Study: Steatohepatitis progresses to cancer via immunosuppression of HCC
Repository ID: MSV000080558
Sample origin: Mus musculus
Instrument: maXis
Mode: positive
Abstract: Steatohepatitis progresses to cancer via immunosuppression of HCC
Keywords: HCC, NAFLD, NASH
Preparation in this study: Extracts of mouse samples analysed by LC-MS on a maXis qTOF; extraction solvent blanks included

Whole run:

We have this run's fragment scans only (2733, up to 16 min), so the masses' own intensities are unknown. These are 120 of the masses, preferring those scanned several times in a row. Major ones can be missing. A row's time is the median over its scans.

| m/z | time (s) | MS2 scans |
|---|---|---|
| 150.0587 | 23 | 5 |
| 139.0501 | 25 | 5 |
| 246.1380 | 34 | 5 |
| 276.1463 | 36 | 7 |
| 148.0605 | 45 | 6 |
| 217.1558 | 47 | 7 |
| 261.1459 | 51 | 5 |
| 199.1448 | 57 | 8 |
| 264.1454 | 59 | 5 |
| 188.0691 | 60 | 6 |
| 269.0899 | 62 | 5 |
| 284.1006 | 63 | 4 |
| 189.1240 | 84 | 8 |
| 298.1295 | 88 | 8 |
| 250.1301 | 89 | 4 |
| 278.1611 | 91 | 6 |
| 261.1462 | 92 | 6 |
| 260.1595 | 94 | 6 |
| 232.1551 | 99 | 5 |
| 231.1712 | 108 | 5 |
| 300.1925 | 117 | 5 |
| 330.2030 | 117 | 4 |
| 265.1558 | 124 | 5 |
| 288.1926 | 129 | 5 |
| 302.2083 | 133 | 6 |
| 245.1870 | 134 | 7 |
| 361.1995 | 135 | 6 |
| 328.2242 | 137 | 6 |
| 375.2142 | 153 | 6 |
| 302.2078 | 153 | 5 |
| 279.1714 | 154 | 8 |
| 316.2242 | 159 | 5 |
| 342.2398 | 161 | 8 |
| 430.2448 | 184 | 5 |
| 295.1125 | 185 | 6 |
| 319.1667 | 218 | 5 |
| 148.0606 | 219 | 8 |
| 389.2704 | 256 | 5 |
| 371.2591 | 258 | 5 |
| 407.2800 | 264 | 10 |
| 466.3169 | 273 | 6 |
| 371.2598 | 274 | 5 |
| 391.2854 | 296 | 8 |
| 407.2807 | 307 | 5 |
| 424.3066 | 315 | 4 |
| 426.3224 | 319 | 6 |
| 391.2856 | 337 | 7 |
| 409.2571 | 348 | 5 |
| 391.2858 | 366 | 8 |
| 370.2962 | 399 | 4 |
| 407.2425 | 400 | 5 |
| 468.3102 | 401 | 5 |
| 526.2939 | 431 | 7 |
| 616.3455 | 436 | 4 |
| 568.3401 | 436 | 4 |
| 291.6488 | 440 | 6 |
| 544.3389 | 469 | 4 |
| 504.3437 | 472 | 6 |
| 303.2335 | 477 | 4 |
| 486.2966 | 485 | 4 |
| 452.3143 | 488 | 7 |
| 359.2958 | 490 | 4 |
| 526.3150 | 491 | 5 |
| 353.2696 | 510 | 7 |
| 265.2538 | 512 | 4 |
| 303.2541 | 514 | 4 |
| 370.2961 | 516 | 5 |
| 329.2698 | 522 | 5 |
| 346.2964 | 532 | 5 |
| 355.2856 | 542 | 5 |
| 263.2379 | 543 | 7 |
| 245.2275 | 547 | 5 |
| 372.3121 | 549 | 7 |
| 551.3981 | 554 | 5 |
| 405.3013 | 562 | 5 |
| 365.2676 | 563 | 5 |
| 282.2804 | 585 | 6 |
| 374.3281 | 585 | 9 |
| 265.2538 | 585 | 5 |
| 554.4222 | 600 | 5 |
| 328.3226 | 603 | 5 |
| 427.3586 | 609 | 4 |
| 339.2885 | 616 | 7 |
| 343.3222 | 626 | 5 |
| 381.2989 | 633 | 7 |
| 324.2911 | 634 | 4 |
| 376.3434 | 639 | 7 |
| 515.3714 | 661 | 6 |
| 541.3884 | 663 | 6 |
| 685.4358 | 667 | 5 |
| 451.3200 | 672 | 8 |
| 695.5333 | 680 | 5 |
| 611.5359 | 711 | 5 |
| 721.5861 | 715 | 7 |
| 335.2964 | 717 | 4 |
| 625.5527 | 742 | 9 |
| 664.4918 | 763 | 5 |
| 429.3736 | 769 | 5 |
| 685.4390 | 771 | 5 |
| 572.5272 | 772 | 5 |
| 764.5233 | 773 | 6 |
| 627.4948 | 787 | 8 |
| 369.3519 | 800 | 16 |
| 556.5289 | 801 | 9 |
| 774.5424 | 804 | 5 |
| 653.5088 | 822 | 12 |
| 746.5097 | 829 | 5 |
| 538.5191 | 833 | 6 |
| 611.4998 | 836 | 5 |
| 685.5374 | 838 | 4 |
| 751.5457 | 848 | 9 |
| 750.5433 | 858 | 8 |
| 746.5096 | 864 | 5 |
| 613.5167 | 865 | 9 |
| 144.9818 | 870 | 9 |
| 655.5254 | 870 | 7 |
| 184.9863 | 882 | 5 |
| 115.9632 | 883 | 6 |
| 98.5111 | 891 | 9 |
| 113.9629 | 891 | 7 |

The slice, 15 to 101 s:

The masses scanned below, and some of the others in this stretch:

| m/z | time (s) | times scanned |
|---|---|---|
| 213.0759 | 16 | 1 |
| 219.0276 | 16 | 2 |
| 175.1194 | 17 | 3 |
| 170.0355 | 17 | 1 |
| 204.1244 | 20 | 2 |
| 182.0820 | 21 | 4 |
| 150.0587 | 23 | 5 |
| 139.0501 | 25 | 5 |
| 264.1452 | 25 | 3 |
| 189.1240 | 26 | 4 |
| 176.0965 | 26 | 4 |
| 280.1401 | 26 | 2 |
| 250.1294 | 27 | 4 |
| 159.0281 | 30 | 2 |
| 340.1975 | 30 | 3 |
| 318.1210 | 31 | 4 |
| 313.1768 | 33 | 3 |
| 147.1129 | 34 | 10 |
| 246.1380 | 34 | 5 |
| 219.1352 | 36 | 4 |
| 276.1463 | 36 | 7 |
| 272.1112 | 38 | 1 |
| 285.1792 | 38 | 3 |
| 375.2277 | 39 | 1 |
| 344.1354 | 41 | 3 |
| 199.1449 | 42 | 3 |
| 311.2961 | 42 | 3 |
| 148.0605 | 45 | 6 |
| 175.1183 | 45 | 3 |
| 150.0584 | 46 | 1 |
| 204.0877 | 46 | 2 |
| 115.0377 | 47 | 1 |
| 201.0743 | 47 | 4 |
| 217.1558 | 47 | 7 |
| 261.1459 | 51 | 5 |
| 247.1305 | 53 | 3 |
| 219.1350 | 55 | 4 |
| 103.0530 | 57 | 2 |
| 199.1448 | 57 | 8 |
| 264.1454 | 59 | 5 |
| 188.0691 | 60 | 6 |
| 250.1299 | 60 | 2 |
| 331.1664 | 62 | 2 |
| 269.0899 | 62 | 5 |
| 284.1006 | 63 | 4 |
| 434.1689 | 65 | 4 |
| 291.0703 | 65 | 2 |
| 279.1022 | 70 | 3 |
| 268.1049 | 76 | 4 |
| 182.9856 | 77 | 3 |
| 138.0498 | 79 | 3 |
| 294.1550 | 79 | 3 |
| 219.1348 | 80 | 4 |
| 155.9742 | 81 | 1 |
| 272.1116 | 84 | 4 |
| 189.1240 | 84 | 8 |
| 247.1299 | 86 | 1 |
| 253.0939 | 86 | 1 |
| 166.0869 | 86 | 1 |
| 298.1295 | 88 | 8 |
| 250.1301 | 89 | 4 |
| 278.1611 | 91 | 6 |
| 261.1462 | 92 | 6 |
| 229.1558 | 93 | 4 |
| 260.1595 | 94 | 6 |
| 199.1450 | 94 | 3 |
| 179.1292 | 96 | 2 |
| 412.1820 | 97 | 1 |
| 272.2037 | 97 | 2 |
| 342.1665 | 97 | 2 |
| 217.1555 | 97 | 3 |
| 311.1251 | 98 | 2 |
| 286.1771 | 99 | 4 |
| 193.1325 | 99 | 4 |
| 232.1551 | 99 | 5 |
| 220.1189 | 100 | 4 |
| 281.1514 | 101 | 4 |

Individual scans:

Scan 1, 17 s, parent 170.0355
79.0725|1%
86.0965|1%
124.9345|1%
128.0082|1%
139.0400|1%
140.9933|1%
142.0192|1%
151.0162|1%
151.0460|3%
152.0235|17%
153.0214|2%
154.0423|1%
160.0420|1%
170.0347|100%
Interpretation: Precursor loses H2O to 152.0235.

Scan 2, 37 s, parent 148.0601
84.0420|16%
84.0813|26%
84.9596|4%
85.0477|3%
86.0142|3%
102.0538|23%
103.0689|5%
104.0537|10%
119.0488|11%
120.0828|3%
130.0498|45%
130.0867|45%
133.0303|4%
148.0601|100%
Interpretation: Ion formula C5H10NO4+; adduct and structure open. This scan alone may not settle the call.

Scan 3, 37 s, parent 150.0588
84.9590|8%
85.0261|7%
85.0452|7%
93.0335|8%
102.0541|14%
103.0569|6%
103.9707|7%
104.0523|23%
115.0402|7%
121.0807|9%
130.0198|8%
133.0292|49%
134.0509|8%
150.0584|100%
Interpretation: Ion C5H12NO2S+, likely [M+H]+ of C5H11NO2S; structure open.

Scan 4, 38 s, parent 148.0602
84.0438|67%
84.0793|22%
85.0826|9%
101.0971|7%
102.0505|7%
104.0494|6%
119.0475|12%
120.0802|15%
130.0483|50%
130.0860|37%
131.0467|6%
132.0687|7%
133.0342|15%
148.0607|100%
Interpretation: Ion formula probably C5H10NO4+. This scan alone may not settle the call.

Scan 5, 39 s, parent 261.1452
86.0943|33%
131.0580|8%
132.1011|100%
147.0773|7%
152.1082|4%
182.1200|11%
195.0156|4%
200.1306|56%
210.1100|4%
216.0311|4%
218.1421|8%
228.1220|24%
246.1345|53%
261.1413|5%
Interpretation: Ion formula C11H21N2O5+; adduct and structure open. This scan alone may not settle the call.

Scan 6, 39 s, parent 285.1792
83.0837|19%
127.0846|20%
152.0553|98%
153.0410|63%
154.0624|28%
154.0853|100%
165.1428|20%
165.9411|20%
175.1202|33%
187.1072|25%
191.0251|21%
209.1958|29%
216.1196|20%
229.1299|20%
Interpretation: Ion formula probably C12H26N2NaO4+.

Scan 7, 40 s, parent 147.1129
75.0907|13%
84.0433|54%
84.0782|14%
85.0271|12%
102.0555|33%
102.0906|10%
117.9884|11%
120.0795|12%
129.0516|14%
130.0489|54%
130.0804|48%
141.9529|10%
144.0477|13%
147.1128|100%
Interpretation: Ion formula C6H15N2O2+; adduct and structure open.

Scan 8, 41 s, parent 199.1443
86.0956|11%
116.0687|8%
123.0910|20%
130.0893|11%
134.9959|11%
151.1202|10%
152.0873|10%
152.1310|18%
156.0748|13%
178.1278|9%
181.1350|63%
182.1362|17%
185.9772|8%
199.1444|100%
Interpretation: Ion C10H19N2O2+, likely [M+H]+ of C10H18N2O2; structure open.

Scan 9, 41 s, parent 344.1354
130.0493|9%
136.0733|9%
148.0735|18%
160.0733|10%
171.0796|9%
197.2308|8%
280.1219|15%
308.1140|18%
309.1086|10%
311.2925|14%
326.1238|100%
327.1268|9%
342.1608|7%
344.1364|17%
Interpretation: Ion formula C15H22NO8+; adduct and structure open. This scan alone may not settle the call. Confidence 0.94.
Annotated peaks:
  130.0493 C5H8NO3+
  171.0796 C12H11O+
  308.1140 C15H18NO6+ loss of 2 H2O
  326.1238 C15H20NO7+ loss of H2O
  344.1364 precursor

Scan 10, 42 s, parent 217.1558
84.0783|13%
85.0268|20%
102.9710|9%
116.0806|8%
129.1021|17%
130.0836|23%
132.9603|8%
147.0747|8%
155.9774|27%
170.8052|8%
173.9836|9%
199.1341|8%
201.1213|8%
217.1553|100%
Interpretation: Ion formula probably C10H21N2O3+. This scan alone may not settle the call.

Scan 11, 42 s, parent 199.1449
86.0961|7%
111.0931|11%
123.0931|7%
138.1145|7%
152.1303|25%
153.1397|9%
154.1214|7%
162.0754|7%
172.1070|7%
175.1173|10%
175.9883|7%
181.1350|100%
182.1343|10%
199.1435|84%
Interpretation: Ion formula probably C10H19N2O2+. This scan alone may not settle the call.

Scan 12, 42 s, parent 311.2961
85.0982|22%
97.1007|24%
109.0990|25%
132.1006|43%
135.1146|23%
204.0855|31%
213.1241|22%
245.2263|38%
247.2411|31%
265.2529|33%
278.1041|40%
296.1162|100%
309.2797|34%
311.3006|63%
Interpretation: Precursor loses C2H6O to 265.2529. By mass alone: 97.1007 C7H13+.

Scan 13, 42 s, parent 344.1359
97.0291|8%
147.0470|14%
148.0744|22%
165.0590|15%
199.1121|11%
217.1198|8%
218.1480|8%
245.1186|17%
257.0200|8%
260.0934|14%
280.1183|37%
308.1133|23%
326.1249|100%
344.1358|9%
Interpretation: Ion C15H22NO8+, likely [M+H]+ of C15H21NO8; structure open. Confidence 0.92. Likely class: Carboxylic acids and derivatives. This scan alone may not settle the call.
Possible structures for C15H21NO8 [M+H]+ (probability):
  N-(1-deoxy-fructopyranos-1-yl)-tyrosine betaine, O=C(O)C(Cc1ccc(O)cc1)NCC1(O)OCC(O)C(O)C1O: 0.23
  N-Fructosyl tyrosine, O=C(O)C(Cc1ccc(O)cc1)NCC1(O)OC(CO)C(O)C1O: 0.15
  none of these: 0.62
Annotated peaks:
  97.0291 C5H5O2+
  148.0744 C9H10NO+
  199.1121 C14H15O+
  260.0934 C14H14NO4+
  280.1183 C14H18NO5+ loss of CH2O2 + H2O
  308.1133 C15H18NO6+ loss of 2 H2O
  326.1249 C15H20NO7+ loss of H2O
  344.1358 precursor

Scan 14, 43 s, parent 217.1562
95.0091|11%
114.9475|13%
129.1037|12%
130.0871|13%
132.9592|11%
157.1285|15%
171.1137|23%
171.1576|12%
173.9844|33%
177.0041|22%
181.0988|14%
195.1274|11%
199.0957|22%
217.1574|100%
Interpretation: Precursor loses C2H6O to 171.1137. By mass alone: 130.0871 C6H12NO2+.

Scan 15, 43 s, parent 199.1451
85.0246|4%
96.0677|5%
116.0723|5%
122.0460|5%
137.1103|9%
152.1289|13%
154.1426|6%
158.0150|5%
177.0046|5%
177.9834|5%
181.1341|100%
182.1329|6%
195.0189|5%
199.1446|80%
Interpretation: Ion formula probably C10H19N2O2+. Confidence 0.65.
Annotated peaks:
  181.1341 C10H17N2O+ loss of H2O
  199.1446 precursor

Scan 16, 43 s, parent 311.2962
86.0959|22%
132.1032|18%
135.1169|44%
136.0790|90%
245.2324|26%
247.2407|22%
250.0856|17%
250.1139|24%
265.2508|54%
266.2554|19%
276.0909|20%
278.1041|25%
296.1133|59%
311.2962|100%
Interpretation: By mass alone: 86.0959 C5H12N+.

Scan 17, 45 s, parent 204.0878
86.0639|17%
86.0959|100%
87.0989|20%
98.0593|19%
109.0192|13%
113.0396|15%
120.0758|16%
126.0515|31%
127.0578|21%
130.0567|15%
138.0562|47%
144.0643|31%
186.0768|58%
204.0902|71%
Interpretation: Precursor loses H2O to 186.0768. By mass alone: 86.0959 C5H12N+. Possible markers: 86.0959 (leucine or isoleucine immonium).

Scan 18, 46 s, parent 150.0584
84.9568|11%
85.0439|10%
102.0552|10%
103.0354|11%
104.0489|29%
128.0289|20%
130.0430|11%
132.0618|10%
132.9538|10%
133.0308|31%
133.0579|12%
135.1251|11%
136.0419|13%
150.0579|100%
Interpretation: Ion C5H12NO2S+, likely [M+H]+ of C5H11NO2S; structure open.

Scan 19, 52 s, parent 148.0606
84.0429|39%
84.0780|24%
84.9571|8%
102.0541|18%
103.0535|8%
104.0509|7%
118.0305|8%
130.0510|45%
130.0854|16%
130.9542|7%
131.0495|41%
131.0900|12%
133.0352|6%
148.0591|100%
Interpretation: Ion formula C5H10NO4+; adduct and structure open. This scan alone may not settle the call.

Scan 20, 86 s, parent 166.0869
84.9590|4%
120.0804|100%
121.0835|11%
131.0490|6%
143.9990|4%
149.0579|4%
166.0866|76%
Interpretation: C9H11NO2, seen as [M+H]+. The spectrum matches Phenylalanine, c1cccc(CC(N)C(=O)O)c1 (MSI level 2). Compound class: Organic acids and derivatives > Carboxylic acids and derivatives.
Annotated peaks:
  120.0804 C8H10N+ loss of CH2O2
  131.0490 C9H7O+ loss of H2O + NH3
  166.0866 precursor

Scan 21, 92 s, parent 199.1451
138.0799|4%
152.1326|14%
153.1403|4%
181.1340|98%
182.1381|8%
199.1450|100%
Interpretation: Ion C10H19N2O2+, likely [M+H]+ of C10H18N2O2; structure open. This scan alone may not settle the call. Confidence 0.75.
Annotated peaks:
  181.1340 C10H17N2O+ loss of H2O
  199.1450 precursor

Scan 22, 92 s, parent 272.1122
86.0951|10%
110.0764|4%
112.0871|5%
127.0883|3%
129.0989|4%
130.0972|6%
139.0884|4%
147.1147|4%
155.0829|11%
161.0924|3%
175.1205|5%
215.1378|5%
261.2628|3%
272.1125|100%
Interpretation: Ion formula C10H19NNaO6+; adduct and structure open. This ion alone may not settle the call.

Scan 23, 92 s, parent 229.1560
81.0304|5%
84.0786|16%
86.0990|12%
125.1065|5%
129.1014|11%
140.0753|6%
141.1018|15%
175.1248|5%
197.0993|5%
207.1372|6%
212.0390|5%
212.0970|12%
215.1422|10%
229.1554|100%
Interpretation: Ion formula probably C11H21N2O3+. This scan alone may not settle the call.

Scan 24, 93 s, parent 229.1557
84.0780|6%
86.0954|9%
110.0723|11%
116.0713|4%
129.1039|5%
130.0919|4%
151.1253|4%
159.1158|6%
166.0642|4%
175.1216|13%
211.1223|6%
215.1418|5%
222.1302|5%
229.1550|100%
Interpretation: Ion formula probably C11H21N2O3+. This scan alone may not settle the call.

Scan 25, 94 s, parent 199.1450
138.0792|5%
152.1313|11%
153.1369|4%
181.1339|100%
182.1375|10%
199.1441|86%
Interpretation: Ion C10H19N2O2+, likely [M+H]+ of C10H18N2O2; structure open. This scan alone may not settle the call. Confidence 0.76.
Annotated peaks:
  181.1339 C10H17N2O+ loss of H2O
  199.1441 precursor

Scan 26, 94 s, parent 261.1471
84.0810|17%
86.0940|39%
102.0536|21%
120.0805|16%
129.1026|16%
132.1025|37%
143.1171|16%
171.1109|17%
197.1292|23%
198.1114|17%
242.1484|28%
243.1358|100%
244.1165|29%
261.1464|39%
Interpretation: Ion formula probably C11H21N2O5+. This scan alone may not settle the call.

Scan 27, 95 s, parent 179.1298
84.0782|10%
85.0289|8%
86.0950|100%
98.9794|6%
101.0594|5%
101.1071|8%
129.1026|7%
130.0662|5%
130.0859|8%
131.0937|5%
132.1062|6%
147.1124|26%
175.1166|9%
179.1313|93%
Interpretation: By mass alone: 101.1071 C5H13N2+.

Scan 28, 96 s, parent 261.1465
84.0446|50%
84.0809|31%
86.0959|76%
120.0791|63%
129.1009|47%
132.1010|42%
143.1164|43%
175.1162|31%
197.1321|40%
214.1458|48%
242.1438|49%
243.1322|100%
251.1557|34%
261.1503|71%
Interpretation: Ranked ion formulas (unconfirmed): C11H21N2O5+ 0.58. Top candidate: [M+H]+ of C11H20N2O5. Under C11H21N2O5+: fragment formulas: 243.1322 C11H19N2O4+, 132.1010 C6H14NO2+, 86.0959 C5H12N+, 84.0809 C5H10N+, 84.0446 C4H6NO+.

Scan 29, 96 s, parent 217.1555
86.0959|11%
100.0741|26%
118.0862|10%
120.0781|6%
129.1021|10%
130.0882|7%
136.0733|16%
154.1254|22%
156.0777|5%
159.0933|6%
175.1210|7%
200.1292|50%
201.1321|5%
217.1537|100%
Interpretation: Ion C10H21N2O3+, likely [M+H]+ of C10H20N2O3; structure open. This scan alone may not settle the call. Confidence 0.76.
Annotated peaks:
  86.0959 C5H12N+
  118.0862 C5H12NO2+ loss of C5H9NO
  129.1021 C6H13N2O+ loss of C4H8O2
  200.1292 C10H18NO3+ loss of NH3
  217.1537 precursor

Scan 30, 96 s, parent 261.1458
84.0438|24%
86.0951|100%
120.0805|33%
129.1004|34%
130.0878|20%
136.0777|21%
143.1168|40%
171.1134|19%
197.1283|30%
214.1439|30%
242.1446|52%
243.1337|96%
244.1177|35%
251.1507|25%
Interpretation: Ion C11H21N2O5+, likely [M+H]+ of C11H20N2O5; structure open.

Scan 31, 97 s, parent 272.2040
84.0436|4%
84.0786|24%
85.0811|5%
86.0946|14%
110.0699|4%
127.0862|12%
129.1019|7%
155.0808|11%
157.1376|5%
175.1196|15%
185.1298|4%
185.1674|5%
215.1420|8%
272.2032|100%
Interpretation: Unknown.

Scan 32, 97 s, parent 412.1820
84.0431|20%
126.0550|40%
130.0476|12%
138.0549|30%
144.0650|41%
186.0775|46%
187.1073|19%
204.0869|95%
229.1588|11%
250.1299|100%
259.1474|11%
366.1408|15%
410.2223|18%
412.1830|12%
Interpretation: Ion C16H30NO11+, likely [M+H]+ of C16H29NO11; structure open. Confidence 0.94. Likely class: Organooxygen compounds.
Possible structures for C16H29NO11 [M+H]+ (probability):
  CCOC1OC(CO)C(O)C(OC2OC(CO)C(O)C(O)C2O)C1NC(C)=O (in silico): 0.16
  CCOC1OC(CO)C(O)C(OC2OC(CO)C(O)C(O)C2NC(C)=O)C1O: 0.03
  none of these: 0.81
Annotated peaks:
  126.0550 C6H8NO2+
  138.0549 C7H8NO2+
  144.0650 C6H10NO3+
  204.0869 C8H14NO5+
  250.1299 C10H20NO6+
  366.1408 C14H24NO10+ loss of C2H6O
  412.1830 precursor

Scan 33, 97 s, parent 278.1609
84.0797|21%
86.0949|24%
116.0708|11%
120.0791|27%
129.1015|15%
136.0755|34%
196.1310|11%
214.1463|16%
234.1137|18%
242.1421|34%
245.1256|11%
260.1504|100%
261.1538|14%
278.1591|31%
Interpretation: Ion C12H24NO6+, likely [M+H]+ of C12H23NO6; structure open. This scan alone may not settle the call. Confidence 0.92.
Annotated peaks:
  84.0797 C5H10N+
  116.0708 C5H10NO2+
  136.0755 C8H10NO+
  260.1504 C12H22NO5+ loss of H2O
  278.1591 precursor

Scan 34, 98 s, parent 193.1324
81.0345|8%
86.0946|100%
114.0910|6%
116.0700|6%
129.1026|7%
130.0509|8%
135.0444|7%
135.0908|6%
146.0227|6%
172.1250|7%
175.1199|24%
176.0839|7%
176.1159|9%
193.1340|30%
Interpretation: Ion formula probably C11H17N2O+. This scan alone may not settle the call. Some main peaks are unassigned, so the spectrum may be mixed.

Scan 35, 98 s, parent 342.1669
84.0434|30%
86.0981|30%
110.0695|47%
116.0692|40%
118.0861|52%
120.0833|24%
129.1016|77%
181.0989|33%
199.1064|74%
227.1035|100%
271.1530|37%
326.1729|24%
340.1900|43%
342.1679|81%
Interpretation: Ion formula probably C15H24N3O6+. Confidence 0.57.
Possible structures for C15H23N3O6 [M+H]+ (probability):
  Pro-Glu-Pro, O=C(O)CCC(NC(=O)C1CCCN1)C(=O)N1CCCC1C(=O)O: 0.14
  CN1CCCC1C(=O)NC(CC(=O)O)C(=O)N1CCCC1C(=O)O (in silico): 0.03
  none of these: 0.83
Annotated peaks:
  84.0434 C4H6NO+
  118.0861 C5H12NO2+
  129.1016 C6H13N2O+
  199.1064 C9H15N2O3+
  227.1035 C10H15N2O4+
  271.1530 C14H23O5+ loss of CHN3O
  342.1679 precursor

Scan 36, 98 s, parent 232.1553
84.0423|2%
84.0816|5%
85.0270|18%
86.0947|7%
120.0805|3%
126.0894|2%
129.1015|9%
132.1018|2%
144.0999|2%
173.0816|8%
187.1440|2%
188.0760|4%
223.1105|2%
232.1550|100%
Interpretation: Ion formula C11H22NO4+; adduct and structure open.

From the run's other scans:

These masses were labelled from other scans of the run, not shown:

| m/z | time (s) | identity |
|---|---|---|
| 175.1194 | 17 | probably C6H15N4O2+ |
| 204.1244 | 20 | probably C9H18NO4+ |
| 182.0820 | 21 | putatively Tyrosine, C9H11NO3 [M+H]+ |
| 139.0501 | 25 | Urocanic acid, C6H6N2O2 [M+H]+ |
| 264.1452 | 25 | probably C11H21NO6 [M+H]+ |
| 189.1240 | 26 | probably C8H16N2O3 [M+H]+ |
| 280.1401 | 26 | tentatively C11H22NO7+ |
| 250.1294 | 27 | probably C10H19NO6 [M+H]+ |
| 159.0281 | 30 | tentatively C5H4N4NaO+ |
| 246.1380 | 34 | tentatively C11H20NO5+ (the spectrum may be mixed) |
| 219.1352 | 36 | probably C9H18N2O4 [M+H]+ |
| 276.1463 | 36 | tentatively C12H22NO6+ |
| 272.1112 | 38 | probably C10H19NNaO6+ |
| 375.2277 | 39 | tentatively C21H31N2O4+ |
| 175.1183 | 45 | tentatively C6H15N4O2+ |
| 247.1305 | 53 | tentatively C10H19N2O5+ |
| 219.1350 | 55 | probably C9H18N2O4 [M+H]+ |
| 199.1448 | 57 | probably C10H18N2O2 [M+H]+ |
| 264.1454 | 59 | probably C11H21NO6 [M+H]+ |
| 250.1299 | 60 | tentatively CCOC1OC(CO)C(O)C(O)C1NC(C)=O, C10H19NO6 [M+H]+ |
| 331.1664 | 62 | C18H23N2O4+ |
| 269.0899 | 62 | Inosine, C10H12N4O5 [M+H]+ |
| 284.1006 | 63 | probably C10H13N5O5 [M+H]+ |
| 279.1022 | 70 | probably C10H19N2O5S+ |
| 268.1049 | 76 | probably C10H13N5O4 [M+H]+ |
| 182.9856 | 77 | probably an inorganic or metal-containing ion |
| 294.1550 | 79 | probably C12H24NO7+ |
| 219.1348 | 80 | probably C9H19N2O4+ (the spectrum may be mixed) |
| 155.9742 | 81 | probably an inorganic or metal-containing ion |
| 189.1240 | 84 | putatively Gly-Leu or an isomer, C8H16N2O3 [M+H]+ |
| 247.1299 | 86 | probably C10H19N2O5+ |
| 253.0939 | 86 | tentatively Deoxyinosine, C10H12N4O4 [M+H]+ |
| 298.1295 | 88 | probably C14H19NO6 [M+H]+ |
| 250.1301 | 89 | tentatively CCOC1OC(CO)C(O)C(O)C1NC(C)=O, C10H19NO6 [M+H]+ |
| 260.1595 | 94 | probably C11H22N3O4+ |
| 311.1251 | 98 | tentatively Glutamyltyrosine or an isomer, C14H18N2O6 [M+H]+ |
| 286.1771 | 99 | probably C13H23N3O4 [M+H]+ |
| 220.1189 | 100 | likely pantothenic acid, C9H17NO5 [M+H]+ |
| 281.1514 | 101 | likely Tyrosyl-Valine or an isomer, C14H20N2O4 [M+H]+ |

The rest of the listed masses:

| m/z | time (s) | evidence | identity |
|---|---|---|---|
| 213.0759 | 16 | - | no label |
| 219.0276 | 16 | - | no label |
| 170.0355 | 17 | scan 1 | no label |
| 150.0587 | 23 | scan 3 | probably C5H11NO2S [M+H]+ |
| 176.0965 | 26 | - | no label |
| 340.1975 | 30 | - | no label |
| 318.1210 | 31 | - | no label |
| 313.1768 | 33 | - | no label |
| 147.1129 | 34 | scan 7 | probably C6H15N2O2+ |
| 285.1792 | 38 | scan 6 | tentatively C12H26N2NaO4+ |
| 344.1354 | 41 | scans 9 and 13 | probably C15H21NO8 [M+H]+ |
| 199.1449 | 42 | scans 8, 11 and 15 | probably C10H18N2O2 [M+H]+ |
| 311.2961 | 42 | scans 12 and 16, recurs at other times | no label (perhaps background, or a peak's tail) |
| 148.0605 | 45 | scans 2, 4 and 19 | probably C5H10NO4+ |
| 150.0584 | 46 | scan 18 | probably C5H11NO2S [M+H]+ |
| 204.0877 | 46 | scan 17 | no label |
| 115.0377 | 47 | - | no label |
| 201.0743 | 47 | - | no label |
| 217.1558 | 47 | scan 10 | tentatively C10H21N2O3+ |
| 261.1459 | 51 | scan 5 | probably C11H21N2O5+ |
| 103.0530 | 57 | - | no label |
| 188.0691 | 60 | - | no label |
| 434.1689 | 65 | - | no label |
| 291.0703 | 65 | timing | probably [M+Na]+ of the molecule that gives 269.0899 (Inosine) |
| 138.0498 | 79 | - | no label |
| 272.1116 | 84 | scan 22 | probably C10H19NNaO6+ |
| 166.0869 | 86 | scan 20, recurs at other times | putatively Phenylalanine, C9H11NO2 [M+H]+ (perhaps background, or a peak's tail) |
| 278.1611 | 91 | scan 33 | probably C12H23NO6 [M+H]+ |
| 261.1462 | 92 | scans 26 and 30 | probably C11H20N2O5 [M+H]+ |
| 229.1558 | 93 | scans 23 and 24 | tentatively C11H21N2O3+ |
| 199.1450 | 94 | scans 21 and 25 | probably C10H18N2O2 [M+H]+ |
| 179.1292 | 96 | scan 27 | no label |
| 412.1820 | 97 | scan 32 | probably C16H29NO11 [M+H]+ |
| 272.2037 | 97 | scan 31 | no label |
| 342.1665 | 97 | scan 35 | tentatively C15H24N3O6+ |
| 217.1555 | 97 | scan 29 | probably C10H20N2O3 [M+H]+ |
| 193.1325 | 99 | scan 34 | tentatively C11H17N2O+ (the spectrum may be mixed) |
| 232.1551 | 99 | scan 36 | probably C11H22NO4+ |

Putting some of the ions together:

- At 62 s, 2 masses probably come from one molecule, Inosine (C10H12N4O5): 269.0899 [M+H]+ and 291.0703 [M+Na]+.